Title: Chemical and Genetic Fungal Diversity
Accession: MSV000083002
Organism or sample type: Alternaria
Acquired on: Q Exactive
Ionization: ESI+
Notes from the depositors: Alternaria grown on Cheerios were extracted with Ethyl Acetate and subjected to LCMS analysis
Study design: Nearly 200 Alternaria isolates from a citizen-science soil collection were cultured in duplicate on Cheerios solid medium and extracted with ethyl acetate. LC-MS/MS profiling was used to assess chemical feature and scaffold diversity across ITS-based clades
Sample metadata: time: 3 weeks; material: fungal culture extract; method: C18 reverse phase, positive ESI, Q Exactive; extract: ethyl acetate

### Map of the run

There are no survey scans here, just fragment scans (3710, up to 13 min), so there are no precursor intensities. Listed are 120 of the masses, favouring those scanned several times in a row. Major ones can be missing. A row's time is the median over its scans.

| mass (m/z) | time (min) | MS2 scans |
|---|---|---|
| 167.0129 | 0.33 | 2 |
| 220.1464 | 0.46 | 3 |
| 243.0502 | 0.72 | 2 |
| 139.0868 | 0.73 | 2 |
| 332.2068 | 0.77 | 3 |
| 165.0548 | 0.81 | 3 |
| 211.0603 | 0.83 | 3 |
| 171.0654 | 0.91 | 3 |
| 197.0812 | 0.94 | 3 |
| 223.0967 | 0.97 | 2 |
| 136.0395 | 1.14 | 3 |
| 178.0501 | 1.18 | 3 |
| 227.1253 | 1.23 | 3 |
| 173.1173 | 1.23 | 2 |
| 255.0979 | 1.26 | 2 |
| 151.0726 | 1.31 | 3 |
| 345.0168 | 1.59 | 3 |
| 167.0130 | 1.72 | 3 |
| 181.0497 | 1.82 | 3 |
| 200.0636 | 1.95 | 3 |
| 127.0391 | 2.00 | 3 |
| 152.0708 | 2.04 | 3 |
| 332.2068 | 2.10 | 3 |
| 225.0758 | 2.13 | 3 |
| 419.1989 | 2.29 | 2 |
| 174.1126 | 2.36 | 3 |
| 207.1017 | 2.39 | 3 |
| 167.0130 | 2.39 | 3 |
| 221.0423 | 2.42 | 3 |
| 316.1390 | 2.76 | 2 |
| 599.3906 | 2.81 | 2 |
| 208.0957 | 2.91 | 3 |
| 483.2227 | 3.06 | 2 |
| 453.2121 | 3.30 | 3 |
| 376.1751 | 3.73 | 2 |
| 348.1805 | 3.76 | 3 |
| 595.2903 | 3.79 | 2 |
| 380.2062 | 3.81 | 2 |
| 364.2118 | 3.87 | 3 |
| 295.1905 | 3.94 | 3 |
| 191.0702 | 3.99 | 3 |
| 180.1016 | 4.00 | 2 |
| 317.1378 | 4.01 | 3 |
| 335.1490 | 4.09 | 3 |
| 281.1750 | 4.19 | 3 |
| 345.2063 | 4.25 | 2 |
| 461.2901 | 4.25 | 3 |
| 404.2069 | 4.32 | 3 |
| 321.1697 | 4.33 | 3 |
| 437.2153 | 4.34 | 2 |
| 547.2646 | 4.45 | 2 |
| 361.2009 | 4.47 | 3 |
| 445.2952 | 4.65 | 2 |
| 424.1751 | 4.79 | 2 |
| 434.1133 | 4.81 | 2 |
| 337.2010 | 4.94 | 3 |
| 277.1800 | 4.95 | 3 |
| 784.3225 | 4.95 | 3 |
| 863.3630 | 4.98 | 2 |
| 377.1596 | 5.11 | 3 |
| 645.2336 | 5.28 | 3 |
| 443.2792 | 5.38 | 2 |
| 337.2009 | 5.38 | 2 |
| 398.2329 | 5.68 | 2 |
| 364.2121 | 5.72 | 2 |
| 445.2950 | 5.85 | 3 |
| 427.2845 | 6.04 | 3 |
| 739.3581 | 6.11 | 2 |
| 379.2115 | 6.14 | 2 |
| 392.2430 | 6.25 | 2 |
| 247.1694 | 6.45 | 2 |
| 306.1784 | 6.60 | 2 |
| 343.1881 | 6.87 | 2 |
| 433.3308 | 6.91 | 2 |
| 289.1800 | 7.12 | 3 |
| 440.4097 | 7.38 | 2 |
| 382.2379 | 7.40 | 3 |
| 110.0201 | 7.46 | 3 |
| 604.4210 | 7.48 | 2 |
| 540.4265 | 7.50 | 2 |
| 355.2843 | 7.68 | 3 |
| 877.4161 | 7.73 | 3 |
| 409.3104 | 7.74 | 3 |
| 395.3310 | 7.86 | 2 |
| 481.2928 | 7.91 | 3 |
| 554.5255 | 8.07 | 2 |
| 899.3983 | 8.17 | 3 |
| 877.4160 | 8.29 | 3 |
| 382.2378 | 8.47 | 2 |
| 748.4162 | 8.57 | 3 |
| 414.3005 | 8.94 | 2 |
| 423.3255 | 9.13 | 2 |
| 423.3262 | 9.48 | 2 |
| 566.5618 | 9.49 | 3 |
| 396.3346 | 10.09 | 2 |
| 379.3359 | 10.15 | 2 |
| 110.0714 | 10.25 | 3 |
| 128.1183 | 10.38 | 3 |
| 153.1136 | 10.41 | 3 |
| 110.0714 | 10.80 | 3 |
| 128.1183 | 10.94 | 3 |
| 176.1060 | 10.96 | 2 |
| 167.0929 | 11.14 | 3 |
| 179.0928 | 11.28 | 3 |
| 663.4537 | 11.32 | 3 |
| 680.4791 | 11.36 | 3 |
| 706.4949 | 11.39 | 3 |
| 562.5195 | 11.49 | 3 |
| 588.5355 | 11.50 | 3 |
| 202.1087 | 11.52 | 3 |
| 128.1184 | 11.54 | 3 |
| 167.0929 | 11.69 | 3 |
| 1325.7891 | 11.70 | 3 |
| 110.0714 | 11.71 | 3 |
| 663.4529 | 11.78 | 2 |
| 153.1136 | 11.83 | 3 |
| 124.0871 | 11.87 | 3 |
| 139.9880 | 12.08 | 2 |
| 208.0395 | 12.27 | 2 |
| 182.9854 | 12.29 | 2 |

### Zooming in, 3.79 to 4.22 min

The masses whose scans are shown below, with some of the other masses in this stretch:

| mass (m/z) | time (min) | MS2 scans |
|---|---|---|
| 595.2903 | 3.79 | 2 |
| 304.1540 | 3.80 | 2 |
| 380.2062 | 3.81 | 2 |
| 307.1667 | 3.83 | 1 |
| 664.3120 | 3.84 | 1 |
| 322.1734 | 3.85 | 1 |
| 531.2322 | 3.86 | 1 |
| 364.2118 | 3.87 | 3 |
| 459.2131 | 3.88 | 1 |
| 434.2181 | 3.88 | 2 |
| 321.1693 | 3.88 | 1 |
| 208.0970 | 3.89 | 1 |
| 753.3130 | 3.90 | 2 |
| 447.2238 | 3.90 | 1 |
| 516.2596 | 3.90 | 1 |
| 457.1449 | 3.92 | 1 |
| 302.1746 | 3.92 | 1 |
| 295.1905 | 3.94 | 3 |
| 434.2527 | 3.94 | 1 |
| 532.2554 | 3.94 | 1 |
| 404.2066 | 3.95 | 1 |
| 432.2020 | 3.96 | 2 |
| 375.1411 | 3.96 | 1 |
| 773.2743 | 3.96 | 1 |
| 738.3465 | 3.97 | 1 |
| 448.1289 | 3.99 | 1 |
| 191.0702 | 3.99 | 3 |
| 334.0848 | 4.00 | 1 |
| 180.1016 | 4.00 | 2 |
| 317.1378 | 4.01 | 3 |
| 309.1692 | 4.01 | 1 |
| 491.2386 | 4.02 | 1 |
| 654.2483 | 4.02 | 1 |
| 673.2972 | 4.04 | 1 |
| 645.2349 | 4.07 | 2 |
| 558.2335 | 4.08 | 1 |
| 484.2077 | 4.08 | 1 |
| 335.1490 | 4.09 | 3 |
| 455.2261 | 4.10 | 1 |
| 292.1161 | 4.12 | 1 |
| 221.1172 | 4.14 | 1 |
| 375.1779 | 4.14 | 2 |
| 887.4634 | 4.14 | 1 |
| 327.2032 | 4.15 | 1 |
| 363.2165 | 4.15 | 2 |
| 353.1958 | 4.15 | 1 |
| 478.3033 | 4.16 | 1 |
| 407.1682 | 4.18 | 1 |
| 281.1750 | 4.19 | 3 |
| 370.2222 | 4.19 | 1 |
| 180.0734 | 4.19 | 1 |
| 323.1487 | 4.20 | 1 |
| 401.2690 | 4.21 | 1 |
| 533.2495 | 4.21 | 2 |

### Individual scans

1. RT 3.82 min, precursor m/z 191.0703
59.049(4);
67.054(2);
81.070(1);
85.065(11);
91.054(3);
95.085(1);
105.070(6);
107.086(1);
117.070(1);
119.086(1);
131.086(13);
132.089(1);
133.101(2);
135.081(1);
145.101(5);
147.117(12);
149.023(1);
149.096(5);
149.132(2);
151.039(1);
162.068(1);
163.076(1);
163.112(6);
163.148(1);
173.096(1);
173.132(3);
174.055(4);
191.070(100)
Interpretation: C11H11O3+; most likely C11H10O3 as [M+H]+. No structure assigned.

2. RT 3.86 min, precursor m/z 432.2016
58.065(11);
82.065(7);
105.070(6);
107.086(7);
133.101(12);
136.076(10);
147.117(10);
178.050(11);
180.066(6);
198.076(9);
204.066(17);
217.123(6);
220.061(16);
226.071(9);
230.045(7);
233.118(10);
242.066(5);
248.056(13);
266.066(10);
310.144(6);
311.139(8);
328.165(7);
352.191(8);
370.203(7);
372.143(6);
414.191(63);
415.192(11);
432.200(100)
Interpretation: The ion is C23H30NO7+. Confidence 0.97.
Peak assignments: 58.065 C3H8N+; 82.065 C5H8N+; 105.070 C8H9+; 107.086 C8H11+; 133.101 C10H13+; 136.076 C8H10NO+; 147.117 C11H15+; 178.050 C9H8NO3+; 180.066 C9H10NO3+; 198.076 C9H12NO4+; 204.066 C11H10NO3+; 217.123 C14H17O2+; 220.061 C11H10NO4+; 226.071 C10H12NO5+; 230.045 C12H8NO4+; 233.118 C14H17O3+; 242.066 C10H12NO6+; 248.056 C12H10NO5+; 266.066 C12H12NO6+; 310.144 C19H20NO3+; 352.191 C22H26NO3+ (loss of CH4O4); 370.203 C22H28NO4+ (loss of CH2O3); 372.143 C20H22NO6+ (loss of C3H8O); 414.191 C23H28NO6+ (loss of H2O); 432.200 C23H30NO7+ precursor

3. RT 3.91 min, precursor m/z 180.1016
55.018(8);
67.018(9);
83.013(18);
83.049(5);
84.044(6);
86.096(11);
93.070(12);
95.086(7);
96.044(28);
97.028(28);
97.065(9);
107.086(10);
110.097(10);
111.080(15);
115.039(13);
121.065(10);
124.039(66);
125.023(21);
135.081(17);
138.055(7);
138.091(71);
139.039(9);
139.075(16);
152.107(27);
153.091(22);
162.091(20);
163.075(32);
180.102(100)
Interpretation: Ion formula probably C10H14NO2+. Confidence 0.87.
Peak assignments: 55.018 C3H3O+; 67.018 C4H3O+; 83.013 C4H3O2+ (loss of C6H11N); 83.049 C5H7O+ (loss of C5H7NO); 84.044 C4H6NO+ (loss of C6H8O); 93.070 C7H9+ (loss of C3H5NO2); 95.086 C7H11+ (loss of C3H3NO2); 96.044 C5H6NO+ (loss of C5H8O); 97.028 C5H5O2+ (loss of C5H9N); 97.065 C6H9O+ (loss of C4H5NO); 107.086 C8H11+ (loss of C2H3NO2); 110.097 C7H12N+ (loss of C3H2O2); 111.080 C7H11O+ (loss of C3H3NO); 121.065 C8H9O+ (loss of C2H5NO); 124.039 C6H6NO2+ (loss of C4H8); 135.081 C9H11O+ (loss of CH3NO); 138.055 C7H8NO2+ (loss of C3H6); 138.091 C8H12NO+ (loss of C2H2O); 139.075 C8H11O2+ (loss of C2H3N); 152.107 C9H14NO+ (loss of CO); 153.091 C9H13O2+ (loss of HCN); 162.091 C10H12NO+ (loss of H2O); 163.075 C10H11O2+ (loss of NH3); 180.102 C10H14NO2+ precursor

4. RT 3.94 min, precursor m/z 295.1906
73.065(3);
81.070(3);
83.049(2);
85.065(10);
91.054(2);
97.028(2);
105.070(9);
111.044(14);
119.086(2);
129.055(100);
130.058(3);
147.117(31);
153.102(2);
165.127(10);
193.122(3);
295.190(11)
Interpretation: The ion is C17H27O4+. Confidence 0.98.
Peak assignments: 85.065 C5H9O+; 105.070 C8H9+; 111.044 C6H7O2+; 129.055 C6H9O3+; 147.117 C11H15+; 165.127 C11H17O+; 295.190 C17H27O4+ precursor

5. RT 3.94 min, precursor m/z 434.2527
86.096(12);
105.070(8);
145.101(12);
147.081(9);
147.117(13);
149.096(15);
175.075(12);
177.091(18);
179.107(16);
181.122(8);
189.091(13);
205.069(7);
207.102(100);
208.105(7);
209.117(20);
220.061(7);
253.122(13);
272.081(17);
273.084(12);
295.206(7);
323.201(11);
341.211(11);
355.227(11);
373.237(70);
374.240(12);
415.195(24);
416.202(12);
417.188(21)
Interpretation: Ion formula probably C24H36NO6+. This scan alone may not settle the call. Confidence 0.52.
Peak assignments: 86.096 C5H12N+; 105.070 C8H9+; 145.101 C11H13+; 147.081 C10H11O+; 147.117 C11H15+; 149.096 C10H13O+; 175.075 C11H11O2+; 177.091 C11H13O2+; 179.107 C11H15O2+; 181.122 C11H17O2+; 189.091 C12H13O2+; 207.102 C12H15O3+; 209.117 C12H17O3+; 220.061 C11H10NO4+; 295.206 C21H27O+; 323.201 C22H27O2+; 341.211 C22H29O3+ (loss of C2H7NO3); 355.227 C23H31O3+ (loss of CH5NO3); 373.237 C23H33O4+ (loss of CH3NO2)

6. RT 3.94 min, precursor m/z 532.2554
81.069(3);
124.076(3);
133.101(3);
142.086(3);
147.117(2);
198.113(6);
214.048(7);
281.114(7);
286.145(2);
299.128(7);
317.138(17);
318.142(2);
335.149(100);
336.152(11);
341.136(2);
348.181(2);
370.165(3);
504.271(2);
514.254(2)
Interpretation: Ion formula probably C28H38NO9+. Confidence 0.51.
Peak assignments: 198.113 C10H16NO3+; 299.128 C18H19O4+; 317.138 C18H21O5+; 335.149 C18H23O6+

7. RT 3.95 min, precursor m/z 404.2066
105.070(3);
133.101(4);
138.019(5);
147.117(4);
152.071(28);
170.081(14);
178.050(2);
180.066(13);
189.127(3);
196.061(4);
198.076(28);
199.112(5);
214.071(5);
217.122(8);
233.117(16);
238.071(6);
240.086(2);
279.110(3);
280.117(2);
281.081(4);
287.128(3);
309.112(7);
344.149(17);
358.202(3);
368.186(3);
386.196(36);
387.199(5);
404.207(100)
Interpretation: The ion is C22H30NO6+. Confidence 0.99.
Peak assignments: 105.070 C8H9+; 133.101 C10H13+; 138.019 C6H4NO3+; 147.117 C11H15+; 152.071 C8H10NO2+; 170.081 C8H12NO3+; 178.050 C9H8NO3+; 180.066 C9H10NO3+; 189.127 C13H17O+; 196.061 C9H10NO4+; 198.076 C9H12NO4+; 199.112 C14H15O+; 214.071 C9H12NO5+; 217.122 C14H17O2+; 233.117 C14H17O3+; 238.071 C11H12NO5+; 240.086 C11H14NO5+; 280.117 C14H18NO5+; 287.128 C17H19O4+; 309.112 C19H17O4+; 344.149 C19H22NO5+ (loss of C3H8O); 358.202 C21H28NO4+ (loss of CH2O2); 368.186 C22H26NO4+ (loss of 2 H2O); 386.196 C22H28NO5+ (loss of H2O); 404.207 C22H30NO6+ precursor

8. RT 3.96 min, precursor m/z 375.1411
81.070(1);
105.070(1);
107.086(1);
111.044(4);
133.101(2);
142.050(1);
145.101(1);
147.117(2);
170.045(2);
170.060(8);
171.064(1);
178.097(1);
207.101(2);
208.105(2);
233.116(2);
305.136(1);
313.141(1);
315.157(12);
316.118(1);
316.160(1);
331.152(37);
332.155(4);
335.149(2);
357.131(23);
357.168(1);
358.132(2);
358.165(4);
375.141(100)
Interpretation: C18H24NaO7+; most likely C18H24O7 as [M+Na]+. No structure assigned. Confidence 0.96.
Peak assignments: 111.044 C6H7O2+; 133.101 C10H13+; 147.117 C11H15+; 207.101 C12H15O3+; 331.152 C17H24NaO5+ (loss of CO2); 335.149 C18H23O6+ (loss of HNaO); 357.131 C18H22NaO6+ (loss of H2O); 375.141 C18H24NaO7+ precursor

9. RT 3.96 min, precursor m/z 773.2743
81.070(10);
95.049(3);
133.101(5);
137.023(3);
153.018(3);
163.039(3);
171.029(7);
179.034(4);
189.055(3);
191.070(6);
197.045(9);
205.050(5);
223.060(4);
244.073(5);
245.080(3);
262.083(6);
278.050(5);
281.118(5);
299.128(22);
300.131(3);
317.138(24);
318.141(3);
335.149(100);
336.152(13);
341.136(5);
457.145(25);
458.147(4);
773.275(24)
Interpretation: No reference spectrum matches. No confident formula. By mass alone: 171.029 C7H7O5+, 133.101 C10H13+, 81.070 C6H9+.

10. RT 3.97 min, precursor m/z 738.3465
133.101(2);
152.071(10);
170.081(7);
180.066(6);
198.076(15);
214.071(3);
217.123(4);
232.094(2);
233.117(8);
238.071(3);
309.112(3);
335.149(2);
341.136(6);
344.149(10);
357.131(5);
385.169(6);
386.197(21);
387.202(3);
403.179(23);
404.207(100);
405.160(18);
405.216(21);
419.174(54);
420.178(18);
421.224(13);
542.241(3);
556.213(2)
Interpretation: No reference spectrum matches. No confident formula. By mass alone: 170.081 C8H12NO3+, 152.071 C8H10NO2+.

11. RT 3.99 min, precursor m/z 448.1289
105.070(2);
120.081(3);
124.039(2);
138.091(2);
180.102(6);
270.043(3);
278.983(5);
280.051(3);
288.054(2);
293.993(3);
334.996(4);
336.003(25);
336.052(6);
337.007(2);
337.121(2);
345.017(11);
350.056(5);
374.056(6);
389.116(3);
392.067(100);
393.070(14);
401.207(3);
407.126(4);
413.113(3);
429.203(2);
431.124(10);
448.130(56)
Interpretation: Reads as metal adduct ion. Confidence 0.50.

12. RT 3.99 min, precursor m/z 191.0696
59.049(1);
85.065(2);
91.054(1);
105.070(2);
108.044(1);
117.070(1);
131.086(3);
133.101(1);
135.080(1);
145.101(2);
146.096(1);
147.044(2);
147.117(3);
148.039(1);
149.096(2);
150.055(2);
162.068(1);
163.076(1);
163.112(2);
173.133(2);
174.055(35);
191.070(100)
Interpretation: Ion formula probably C11H11O3+. This scan alone may not settle the call.

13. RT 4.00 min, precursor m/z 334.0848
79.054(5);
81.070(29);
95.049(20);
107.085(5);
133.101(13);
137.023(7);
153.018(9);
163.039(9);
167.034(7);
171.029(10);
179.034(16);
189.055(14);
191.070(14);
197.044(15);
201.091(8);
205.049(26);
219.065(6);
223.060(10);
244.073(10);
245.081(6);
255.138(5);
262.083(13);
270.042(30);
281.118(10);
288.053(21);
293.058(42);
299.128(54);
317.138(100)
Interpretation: Reads as metal adduct ion. Confidence 0.63.

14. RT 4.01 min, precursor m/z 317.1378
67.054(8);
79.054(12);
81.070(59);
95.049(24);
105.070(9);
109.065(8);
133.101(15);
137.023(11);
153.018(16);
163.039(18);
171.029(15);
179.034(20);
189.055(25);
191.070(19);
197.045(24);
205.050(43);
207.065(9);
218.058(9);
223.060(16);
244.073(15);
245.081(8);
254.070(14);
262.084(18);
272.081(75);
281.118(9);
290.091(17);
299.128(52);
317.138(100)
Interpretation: Ion formula probably C18H21O5+. Confidence 0.65.
Peak assignments: 67.054 C5H7+; 79.054 C6H7+; 81.070 C6H9+; 95.049 C6H7O+; 105.070 C8H9+; 109.065 C7H9O+; 133.101 C10H13+; 137.023 C7H5O3+; 153.018 C7H5O4+; 163.039 C9H7O3+; 171.029 C7H7O5+; 179.034 C9H7O4+; 189.055 C11H9O3+; 191.070 C11H11O3+; 197.045 C9H9O5+; 205.050 C11H9O4+; 207.065 C11H11O4+; 218.058 C12H10O4+•; 223.060 C11H11O5+ (loss of C7H10); 244.073 C14H12O4+•; 245.081 C14H13O4+ (loss of C4H8O); 262.084 C14H14O5+•; 281.118 C18H17O3+ (loss of 2 H2O); 299.128 C18H19O4+ (loss of H2O); 317.138 C18H21O5+ precursor

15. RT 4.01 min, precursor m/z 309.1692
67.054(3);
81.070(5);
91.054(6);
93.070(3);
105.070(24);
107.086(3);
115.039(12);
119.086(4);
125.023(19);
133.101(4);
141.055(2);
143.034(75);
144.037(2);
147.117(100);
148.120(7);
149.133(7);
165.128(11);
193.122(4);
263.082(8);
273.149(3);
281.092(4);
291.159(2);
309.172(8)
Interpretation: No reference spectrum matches. Candidate ion formulas, none certain: C17H25O5+, score 0.88. Assuming C17H25O5+: fragments: 193.122 C12H17O2+, 165.128 C11H17O+, 149.133 C11H17+, 147.117 C11H15+, 143.034 C6H7O4+, 133.101 C10H13+, 125.023 C6H5O3+, 119.086 C9H11+, 115.039 C5H7O3+, 105.070 C8H9+, 91.054 C7H7+, 81.070 C6H9+. Mass differences fit C6H10O5 to 147.117.

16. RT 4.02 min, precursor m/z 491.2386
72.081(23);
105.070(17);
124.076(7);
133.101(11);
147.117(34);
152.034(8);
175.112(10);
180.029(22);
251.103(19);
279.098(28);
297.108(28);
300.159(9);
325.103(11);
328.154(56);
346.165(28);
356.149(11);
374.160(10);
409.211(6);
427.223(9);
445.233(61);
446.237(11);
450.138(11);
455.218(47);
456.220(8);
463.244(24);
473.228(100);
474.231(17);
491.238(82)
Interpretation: C25H35N2O8+; most likely C25H34N2O8 as [M+H]+. No structure assigned. Confidence 0.95.
Peak assignments: 72.081 C4H10N+; 105.070 C8H9+; 124.076 C7H10NO+; 133.101 C10H13+; 147.117 C11H15+; 152.034 C7H6NO3+; 175.112 C12H15O+; 180.029 C8H6NO4+; 251.103 C12H15N2O4+; 279.098 C13H15N2O5+; 297.108 C13H17N2O6+; 300.159 C18H22NO3+; 325.103 C14H17N2O7+; 328.154 C19H22NO4+; 346.165 C19H24NO5+; 356.149 C20H22NO5+; 374.160 C20H24NO6+; 409.211 C24H29N2O4+; 427.223 C24H31N2O5+ (loss of CH2O2 + H2O); 445.233 C24H33N2O6+ (loss of CH2O2); 455.218 C25H31N2O6+ (loss of 2 H2O); 463.244 C24H35N2O7+ (loss of CO); 473.228 C25H33N2O7+ (loss of H2O); 491.238 C25H35N2O8+ precursor

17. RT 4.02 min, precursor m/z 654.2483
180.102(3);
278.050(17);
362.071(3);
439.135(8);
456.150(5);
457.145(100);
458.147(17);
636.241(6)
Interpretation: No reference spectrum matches. No confident formula.

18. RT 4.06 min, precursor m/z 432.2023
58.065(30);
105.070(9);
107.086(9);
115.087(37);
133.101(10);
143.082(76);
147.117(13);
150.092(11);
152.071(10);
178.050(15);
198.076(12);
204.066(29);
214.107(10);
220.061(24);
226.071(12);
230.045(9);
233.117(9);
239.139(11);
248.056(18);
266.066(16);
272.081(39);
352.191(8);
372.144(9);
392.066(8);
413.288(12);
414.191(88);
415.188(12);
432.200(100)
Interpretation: The ion is C23H30NO7+. This scan alone may not settle the call. Confidence 0.94.
Peak assignments: 58.065 C3H8N+; 105.070 C8H9+; 107.086 C8H11+; 133.101 C10H13+; 147.117 C11H15+; 150.092 C9H12NO+; 152.071 C8H10NO2+; 178.050 C9H8NO3+; 198.076 C9H12NO4+; 204.066 C11H10NO3+; 214.107 C10H16NO4+; 220.061 C11H10NO4+; 226.071 C10H12NO5+; 230.045 C12H8NO4+; 233.117 C14H17O3+; 248.056 C12H10NO5+; 266.066 C12H12NO6+; 352.191 C22H26NO3+ (loss of CH4O4); 372.144 C20H22NO6+ (loss of C3H8O); 414.191 C23H28NO6+ (loss of H2O); 432.200 C23H30NO7+ precursor

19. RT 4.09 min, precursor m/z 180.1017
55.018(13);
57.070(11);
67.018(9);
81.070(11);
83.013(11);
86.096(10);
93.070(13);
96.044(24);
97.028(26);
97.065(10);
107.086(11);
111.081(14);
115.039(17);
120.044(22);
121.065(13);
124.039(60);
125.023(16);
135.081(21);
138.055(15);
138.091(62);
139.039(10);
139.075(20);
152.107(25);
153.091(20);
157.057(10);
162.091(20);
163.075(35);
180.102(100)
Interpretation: Ion formula probably C10H14NO2+. Confidence 0.87.
Peak assignments: 55.018 C3H3O+; 57.070 C4H9+; 67.018 C4H3O+; 81.070 C6H9+ (loss of C4H5NO2); 83.013 C4H3O2+ (loss of C6H11N); 93.070 C7H9+ (loss of C3H5NO2); 96.044 C5H6NO+ (loss of C5H8O); 97.028 C5H5O2+ (loss of C5H9N); 97.065 C6H9O+ (loss of C4H5NO); 107.086 C8H11+ (loss of C2H3NO2); 111.081 C7H11O+ (loss of C3H3NO); 120.044 C7H6NO+ (loss of C3H8O); 121.065 C8H9O+ (loss of C2H5NO); 124.039 C6H6NO2+ (loss of C4H8); 135.081 C9H11O+ (loss of CH3NO); 138.055 C7H8NO2+ (loss of C3H6); 138.091 C8H12NO+ (loss of C2H2O); 139.075 C8H11O2+ (loss of C2H3N); 152.107 C9H14NO+ (loss of CO); 153.091 C9H13O2+ (loss of HCN); 162.091 C10H12NO+ (loss of H2O); 163.075 C10H11O2+ (loss of NH3); 180.102 C10H14NO2+ precursor

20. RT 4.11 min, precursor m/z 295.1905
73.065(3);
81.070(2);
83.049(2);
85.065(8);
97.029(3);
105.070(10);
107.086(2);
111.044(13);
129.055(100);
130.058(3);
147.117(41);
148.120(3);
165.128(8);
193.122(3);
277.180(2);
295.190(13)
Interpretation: C17H27O4+; most likely C17H26O4 as [M+H]+. No structure assigned. Confidence 0.85.
Peak assignments: 85.065 C5H9O+; 105.070 C8H9+; 111.044 C6H7O2+; 129.055 C6H9O3+; 147.117 C11H15+; 165.128 C11H17O+; 295.190 C17H27O4+ precursor

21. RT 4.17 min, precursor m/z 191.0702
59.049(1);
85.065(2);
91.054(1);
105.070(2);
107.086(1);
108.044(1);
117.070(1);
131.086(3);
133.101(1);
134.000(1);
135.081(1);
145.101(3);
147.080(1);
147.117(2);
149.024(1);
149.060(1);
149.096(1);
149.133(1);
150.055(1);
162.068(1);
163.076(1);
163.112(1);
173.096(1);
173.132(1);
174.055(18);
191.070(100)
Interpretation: The ion is C11H11O3+. This scan alone may not settle the call.

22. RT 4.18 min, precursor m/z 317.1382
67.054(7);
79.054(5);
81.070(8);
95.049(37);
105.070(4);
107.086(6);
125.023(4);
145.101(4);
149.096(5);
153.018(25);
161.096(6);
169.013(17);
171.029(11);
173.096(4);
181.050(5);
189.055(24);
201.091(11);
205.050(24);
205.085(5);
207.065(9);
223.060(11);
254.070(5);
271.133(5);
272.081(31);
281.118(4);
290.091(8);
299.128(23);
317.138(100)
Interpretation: The ion is C18H21O5+. May be an in-source fragment. Confidence 0.96.
Peak assignments: 67.054 C5H7+; 79.054 C6H7+; 81.070 C6H9+; 95.049 C6H7O+; 105.070 C8H9+; 107.086 C8H11+; 125.023 C6H5O3+; 145.101 C11H13+; 149.096 C10H13O+; 153.018 C7H5O4+; 161.096 C11H13O+; 169.013 C7H5O5+; 171.029 C7H7O5+; 173.096 C12H13O+; 181.050 C9H9O4+; 189.055 C11H9O3+; 201.091 C13H13O2+; 205.050 C11H9O4+; 205.085 C12H13O3+; 207.065 C11H11O4+; 223.060 C11H11O5+ (loss of C7H10); 271.133 C17H19O3+ (loss of CH2O2); 281.118 C18H17O3+ (loss of 2 H2O); 299.128 C18H19O4+ (loss of H2O); 317.138 C18H21O5+ precursor

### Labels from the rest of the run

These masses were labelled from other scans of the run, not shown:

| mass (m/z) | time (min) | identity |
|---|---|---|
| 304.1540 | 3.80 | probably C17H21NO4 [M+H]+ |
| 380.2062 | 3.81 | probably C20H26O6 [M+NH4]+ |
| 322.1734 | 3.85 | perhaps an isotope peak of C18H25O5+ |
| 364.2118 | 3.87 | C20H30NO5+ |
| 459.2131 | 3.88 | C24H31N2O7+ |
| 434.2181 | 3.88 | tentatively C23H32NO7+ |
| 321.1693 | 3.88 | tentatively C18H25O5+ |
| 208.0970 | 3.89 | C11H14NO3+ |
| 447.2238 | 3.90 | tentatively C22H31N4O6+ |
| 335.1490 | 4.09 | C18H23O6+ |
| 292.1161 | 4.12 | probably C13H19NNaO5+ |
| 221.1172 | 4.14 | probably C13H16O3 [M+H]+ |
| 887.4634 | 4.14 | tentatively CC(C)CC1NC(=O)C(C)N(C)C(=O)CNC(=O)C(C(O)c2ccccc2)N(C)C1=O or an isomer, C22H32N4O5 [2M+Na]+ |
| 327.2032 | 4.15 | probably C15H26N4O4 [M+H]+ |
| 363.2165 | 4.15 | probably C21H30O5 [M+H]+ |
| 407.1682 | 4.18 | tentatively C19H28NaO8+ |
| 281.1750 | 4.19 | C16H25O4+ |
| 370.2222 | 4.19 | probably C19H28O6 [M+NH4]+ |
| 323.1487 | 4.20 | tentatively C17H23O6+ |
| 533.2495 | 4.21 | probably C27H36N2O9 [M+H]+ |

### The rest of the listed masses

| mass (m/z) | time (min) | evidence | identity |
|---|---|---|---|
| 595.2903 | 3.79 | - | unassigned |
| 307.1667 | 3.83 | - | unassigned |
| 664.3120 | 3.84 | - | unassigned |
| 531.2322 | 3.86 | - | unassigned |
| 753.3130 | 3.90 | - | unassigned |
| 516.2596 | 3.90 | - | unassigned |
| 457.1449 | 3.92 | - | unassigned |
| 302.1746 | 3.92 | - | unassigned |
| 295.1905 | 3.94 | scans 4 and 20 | probably C17H26O4 [M+H]+ |
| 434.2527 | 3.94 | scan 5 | tentatively C24H36NO6+ |
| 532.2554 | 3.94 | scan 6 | tentatively C28H38NO9+ |
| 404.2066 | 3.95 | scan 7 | C22H30NO6+ |
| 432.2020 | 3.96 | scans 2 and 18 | C23H30NO7+ |
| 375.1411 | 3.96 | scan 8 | probably C18H24O7 [M+Na]+ |
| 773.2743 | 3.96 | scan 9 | unassigned |
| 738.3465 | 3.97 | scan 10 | unassigned |
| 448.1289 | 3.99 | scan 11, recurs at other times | probably a metal adduct ion (perhaps background, or a peak's tail) |
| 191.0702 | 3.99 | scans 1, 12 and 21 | probably C11H10O3 [M+H]+ |
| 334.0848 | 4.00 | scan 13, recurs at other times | probably a metal adduct ion (perhaps background, or a peak's tail) |
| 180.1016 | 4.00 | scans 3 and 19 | tentatively C10H14NO2+ |
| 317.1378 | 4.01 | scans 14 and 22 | tentatively C18H21O5+ |
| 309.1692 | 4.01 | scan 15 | unassigned |
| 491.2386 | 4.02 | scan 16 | probably C25H34N2O8 [M+H]+ |
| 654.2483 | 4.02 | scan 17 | unassigned |
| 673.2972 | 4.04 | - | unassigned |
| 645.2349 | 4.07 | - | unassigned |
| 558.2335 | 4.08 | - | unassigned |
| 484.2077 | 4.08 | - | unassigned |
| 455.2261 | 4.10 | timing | probably [M+Na]+ of the molecule that gives 887.4634 (C22H32N4O5) |
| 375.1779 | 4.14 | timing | probably [M+Na]+ of the molecule that gives 370.2222 (C19H28O6) |
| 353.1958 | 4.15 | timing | probably [M+H]+ of the molecule that gives 370.2222 (C19H28O6) |
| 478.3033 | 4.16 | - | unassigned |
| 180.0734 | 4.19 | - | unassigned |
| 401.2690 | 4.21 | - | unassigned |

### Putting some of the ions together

- At 4.14 min, 2 masses probably come from one molecule, tentatively CC(C)CC1NC(=O)C(C)N(C)C(=O)CNC(=O)C(C(O)c2ccccc2)N(C)C1=O or an isomer (C22H32N4O5): 887.4634 [2M+Na]+ and 455.2261 [M+Na]+.
- At 4.19 min, 3 masses probably come from one molecule, C19H28O6: 370.2222 [M+NH4]+, 353.1958 [M+H]+ and 375.1779 [M+Na]+.